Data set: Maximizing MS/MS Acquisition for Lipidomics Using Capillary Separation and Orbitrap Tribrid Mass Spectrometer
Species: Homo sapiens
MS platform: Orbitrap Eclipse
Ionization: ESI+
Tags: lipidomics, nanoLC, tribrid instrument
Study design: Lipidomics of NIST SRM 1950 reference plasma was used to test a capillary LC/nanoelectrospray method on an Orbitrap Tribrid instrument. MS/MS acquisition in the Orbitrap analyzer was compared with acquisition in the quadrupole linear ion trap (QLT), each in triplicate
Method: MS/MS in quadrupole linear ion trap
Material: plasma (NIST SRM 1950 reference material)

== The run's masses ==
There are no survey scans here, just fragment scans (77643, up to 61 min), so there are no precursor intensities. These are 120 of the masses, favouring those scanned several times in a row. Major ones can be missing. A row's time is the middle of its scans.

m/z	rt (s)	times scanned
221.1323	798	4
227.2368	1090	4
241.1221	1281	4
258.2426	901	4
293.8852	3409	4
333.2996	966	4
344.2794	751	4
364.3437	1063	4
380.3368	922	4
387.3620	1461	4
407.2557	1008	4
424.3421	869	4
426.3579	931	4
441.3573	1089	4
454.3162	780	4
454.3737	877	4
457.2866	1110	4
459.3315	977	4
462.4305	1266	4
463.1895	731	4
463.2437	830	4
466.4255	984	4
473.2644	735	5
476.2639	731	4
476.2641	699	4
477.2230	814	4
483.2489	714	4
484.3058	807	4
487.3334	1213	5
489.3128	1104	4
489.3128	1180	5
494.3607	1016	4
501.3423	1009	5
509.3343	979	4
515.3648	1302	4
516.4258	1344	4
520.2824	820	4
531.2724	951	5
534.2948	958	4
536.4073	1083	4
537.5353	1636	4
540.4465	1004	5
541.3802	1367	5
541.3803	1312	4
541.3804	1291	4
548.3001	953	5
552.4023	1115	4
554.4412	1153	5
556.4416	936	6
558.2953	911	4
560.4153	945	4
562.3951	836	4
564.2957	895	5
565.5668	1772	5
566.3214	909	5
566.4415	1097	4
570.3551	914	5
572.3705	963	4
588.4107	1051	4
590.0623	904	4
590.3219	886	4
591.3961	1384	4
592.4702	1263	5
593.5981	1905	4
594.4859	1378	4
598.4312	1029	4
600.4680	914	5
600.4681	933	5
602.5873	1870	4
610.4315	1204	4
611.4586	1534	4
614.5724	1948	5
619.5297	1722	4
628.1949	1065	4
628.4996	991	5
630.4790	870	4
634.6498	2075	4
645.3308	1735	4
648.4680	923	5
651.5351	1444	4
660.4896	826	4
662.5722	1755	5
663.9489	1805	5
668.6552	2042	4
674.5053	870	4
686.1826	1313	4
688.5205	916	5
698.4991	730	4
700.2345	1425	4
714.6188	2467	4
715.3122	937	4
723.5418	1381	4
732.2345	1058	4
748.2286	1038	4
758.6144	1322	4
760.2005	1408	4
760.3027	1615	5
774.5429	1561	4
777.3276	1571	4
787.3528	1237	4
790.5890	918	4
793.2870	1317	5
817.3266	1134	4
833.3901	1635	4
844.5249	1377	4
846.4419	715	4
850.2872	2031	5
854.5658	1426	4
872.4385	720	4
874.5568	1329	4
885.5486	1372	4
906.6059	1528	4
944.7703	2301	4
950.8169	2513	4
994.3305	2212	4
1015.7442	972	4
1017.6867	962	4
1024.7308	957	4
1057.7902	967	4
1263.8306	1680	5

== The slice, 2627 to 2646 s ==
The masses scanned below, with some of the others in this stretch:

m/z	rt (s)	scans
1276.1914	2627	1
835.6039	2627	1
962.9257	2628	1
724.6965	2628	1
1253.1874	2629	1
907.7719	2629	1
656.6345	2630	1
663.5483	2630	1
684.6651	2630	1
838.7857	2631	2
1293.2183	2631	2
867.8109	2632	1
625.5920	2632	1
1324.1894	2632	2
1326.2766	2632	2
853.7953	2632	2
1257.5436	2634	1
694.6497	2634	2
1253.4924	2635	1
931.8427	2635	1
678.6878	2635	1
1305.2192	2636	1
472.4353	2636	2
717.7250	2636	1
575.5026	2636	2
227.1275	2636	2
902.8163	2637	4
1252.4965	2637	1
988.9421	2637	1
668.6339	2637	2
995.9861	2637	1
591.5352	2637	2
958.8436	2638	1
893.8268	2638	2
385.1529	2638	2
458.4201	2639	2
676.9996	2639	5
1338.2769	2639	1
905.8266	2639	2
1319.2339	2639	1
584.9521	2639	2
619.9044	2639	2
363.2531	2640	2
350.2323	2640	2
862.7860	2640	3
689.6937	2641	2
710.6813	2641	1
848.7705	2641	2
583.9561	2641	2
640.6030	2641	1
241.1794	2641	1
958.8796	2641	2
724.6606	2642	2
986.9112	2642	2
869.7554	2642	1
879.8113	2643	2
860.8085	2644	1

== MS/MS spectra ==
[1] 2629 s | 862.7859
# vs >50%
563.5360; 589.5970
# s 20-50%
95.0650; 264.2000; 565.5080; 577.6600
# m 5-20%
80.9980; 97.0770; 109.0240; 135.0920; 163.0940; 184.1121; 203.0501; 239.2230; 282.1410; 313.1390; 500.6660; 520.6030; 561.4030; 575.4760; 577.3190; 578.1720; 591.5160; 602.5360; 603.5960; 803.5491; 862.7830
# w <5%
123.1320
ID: Ion formula probably C54H104NO6+.

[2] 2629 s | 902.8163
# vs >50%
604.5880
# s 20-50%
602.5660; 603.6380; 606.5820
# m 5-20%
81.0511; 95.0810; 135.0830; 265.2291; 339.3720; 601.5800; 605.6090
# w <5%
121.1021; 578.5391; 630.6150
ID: Ion formula probably C57H108NO6+.

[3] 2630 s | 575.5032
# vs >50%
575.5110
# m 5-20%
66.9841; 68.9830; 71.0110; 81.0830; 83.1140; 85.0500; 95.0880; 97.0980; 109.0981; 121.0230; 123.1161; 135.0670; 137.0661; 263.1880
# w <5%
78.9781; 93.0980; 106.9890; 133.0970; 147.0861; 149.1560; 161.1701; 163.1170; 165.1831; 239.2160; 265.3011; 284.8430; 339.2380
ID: Not annotated.

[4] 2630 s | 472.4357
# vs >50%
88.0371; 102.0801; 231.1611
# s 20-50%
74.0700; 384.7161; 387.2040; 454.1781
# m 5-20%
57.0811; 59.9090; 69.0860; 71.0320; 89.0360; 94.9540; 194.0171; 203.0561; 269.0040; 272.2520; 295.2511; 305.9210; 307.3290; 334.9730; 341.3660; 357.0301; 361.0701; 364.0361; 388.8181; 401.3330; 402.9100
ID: Ion formula probably C28H58NO4+. Much of the strong signal is not assigned to this ion.

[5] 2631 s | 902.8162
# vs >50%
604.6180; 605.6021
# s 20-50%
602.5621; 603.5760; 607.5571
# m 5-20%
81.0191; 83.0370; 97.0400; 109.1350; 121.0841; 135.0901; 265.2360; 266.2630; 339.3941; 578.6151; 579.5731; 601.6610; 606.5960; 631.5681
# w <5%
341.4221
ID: Ion formula probably C57H108NO6+.

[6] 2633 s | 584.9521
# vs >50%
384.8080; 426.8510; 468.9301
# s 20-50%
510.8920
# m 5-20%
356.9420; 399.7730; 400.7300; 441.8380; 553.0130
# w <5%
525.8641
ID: Reads as inorganic or metal-containing ion.

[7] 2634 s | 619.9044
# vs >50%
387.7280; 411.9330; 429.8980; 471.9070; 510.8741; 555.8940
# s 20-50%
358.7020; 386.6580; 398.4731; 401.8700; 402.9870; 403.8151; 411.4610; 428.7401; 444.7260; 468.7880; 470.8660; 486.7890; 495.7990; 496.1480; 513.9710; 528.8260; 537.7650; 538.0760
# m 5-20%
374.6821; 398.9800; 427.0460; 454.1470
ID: Reads as inorganic or metal-containing ion.

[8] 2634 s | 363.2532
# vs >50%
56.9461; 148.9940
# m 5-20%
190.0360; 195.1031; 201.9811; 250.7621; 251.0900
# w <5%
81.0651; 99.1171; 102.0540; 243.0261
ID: Ion formula probably C22H35O4+. Much of the strong signal is not assigned to this ion.

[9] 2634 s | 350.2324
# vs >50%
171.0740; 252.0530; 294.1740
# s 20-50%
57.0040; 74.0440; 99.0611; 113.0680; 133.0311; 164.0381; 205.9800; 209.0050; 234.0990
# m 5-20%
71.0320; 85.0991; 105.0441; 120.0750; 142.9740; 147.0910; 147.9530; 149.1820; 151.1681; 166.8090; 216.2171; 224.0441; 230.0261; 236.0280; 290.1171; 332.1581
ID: No confident match or formula.

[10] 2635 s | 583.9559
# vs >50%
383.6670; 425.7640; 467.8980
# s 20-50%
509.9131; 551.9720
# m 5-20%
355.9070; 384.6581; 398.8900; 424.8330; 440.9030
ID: Reads as inorganic or metal-containing ion.

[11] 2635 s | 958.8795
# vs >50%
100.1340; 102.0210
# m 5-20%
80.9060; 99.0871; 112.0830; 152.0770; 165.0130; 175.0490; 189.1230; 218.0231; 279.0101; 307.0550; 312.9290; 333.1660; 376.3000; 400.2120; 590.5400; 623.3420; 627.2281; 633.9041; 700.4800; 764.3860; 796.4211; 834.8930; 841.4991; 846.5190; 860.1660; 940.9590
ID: Ion formula probably C61H116NO6+. Much of the strong signal is not assigned to this ion.

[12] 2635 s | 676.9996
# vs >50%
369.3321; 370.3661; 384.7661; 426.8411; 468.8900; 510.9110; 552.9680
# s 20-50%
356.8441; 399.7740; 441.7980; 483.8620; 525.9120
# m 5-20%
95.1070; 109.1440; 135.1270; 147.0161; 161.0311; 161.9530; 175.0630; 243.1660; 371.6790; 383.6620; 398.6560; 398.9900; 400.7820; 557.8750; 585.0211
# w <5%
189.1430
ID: Reads as inorganic or metal-containing ion. This scan alone may not settle the call.

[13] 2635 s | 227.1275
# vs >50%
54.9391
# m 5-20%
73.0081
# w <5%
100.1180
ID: Ion formula C12H19O4+; adduct and structure open. This scan alone may not settle the call. Much of the strong signal is not assigned to this ion.

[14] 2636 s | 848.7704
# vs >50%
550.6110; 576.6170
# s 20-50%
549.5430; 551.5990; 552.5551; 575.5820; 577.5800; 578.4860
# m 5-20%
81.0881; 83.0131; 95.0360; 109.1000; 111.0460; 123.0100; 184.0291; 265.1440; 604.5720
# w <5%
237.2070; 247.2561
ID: Ion formula probably C53H102NO6+.

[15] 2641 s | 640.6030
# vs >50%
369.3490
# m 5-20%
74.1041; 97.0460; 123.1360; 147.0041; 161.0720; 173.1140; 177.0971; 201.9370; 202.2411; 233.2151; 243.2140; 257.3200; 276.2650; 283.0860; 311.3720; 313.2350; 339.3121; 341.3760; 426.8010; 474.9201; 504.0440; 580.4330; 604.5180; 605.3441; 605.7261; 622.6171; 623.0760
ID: Lipid: CE 16:1 (C43H74O2, [M+NH4]+).
Annotated peaks: 341.3760 = C23H49O+

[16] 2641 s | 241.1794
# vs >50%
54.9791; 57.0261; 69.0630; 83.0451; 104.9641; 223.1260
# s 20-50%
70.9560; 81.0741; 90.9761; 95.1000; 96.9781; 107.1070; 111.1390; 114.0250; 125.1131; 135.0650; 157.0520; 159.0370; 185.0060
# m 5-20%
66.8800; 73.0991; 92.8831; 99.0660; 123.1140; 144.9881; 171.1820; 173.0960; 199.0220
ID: No annotation.

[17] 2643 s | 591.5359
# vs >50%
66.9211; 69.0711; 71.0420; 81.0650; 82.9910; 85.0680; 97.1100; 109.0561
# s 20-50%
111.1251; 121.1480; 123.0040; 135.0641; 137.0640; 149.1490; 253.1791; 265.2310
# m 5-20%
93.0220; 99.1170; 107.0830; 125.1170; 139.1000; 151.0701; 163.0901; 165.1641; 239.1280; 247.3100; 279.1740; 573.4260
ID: Unassigned.

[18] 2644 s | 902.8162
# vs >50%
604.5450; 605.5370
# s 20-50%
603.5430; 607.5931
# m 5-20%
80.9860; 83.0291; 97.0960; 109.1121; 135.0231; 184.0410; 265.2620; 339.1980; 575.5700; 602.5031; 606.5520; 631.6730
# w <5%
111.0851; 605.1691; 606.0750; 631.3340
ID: Ion formula C57H108NO6+; adduct and structure open.

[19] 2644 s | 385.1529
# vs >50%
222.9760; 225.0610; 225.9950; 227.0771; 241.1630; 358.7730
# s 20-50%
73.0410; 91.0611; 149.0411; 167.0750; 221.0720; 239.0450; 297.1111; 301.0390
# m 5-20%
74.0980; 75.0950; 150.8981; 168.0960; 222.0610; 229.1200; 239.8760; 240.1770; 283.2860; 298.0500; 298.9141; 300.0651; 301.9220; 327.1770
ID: Unknown.

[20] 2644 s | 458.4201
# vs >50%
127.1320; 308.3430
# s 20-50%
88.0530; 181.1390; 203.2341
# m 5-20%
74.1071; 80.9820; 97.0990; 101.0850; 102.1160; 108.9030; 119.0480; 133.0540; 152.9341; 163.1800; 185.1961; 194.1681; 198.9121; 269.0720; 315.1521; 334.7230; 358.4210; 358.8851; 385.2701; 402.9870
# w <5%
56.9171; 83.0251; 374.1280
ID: Ion formula probably C27H56NO4+. Much of the strong signal is not assigned to this ion.

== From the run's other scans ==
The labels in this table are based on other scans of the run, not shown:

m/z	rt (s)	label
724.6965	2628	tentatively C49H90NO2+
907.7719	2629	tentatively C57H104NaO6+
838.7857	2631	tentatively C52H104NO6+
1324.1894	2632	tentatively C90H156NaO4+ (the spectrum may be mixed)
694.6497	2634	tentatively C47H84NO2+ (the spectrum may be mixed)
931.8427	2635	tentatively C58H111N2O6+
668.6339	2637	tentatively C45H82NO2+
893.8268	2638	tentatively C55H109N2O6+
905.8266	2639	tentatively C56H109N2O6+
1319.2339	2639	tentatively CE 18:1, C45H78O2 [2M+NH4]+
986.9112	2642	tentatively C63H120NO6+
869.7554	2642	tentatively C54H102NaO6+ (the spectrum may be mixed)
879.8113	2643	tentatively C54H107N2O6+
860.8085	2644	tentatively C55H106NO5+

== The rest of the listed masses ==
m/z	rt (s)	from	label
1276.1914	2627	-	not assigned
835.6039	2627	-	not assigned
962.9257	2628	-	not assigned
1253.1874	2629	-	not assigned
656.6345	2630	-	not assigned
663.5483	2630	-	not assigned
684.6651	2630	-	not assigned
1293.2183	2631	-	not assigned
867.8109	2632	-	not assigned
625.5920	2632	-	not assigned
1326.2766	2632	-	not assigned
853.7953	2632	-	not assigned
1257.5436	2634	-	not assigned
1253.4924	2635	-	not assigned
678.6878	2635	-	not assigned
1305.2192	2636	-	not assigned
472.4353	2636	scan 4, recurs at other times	tentatively C28H58NO4+ (the spectrum may be mixed) (perhaps background, or a peak's tail)
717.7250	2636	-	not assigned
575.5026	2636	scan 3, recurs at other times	not assigned (perhaps background, or a peak's tail)
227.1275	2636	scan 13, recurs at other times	probably C12H19O4+ (the spectrum may be mixed) (perhaps background, or a peak's tail)
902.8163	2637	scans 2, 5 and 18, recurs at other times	tentatively C57H108NO6+ (perhaps background, or a peak's tail)
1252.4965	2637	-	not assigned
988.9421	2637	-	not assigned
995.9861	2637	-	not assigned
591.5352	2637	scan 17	not assigned
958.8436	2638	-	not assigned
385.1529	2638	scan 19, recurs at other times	not assigned (perhaps background, or a peak's tail)
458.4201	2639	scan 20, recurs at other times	tentatively C27H56NO4+ (the spectrum may be mixed) (perhaps background, or a peak's tail)
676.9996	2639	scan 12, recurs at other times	probably an inorganic or metal-containing ion (perhaps background, or a peak's tail)
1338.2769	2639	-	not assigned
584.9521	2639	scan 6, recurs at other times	probably an inorganic or metal-containing ion (perhaps background, or a peak's tail)
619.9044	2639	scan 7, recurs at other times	probably an inorganic or metal-containing ion (perhaps background, or a peak's tail)
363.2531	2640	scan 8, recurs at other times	tentatively C22H35O4+ (the spectrum may be mixed) (perhaps background, or a peak's tail)
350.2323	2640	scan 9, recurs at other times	not assigned (perhaps background, or a peak's tail)
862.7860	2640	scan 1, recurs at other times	tentatively C54H104NO6+ (perhaps background, or a peak's tail)
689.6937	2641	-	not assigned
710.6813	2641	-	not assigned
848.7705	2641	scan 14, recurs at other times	tentatively C53H102NO6+ (perhaps background, or a peak's tail)
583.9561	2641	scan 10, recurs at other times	probably an inorganic or metal-containing ion (perhaps background, or a peak's tail)
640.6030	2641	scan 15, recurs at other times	CE 16:1, C43H74O2 [M+NH4]+ (perhaps background, or a peak's tail)
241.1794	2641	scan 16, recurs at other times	not assigned (perhaps background, or a peak's tail)
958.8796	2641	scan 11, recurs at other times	tentatively C61H116NO6+ (the spectrum may be mixed) (perhaps background, or a peak's tail)
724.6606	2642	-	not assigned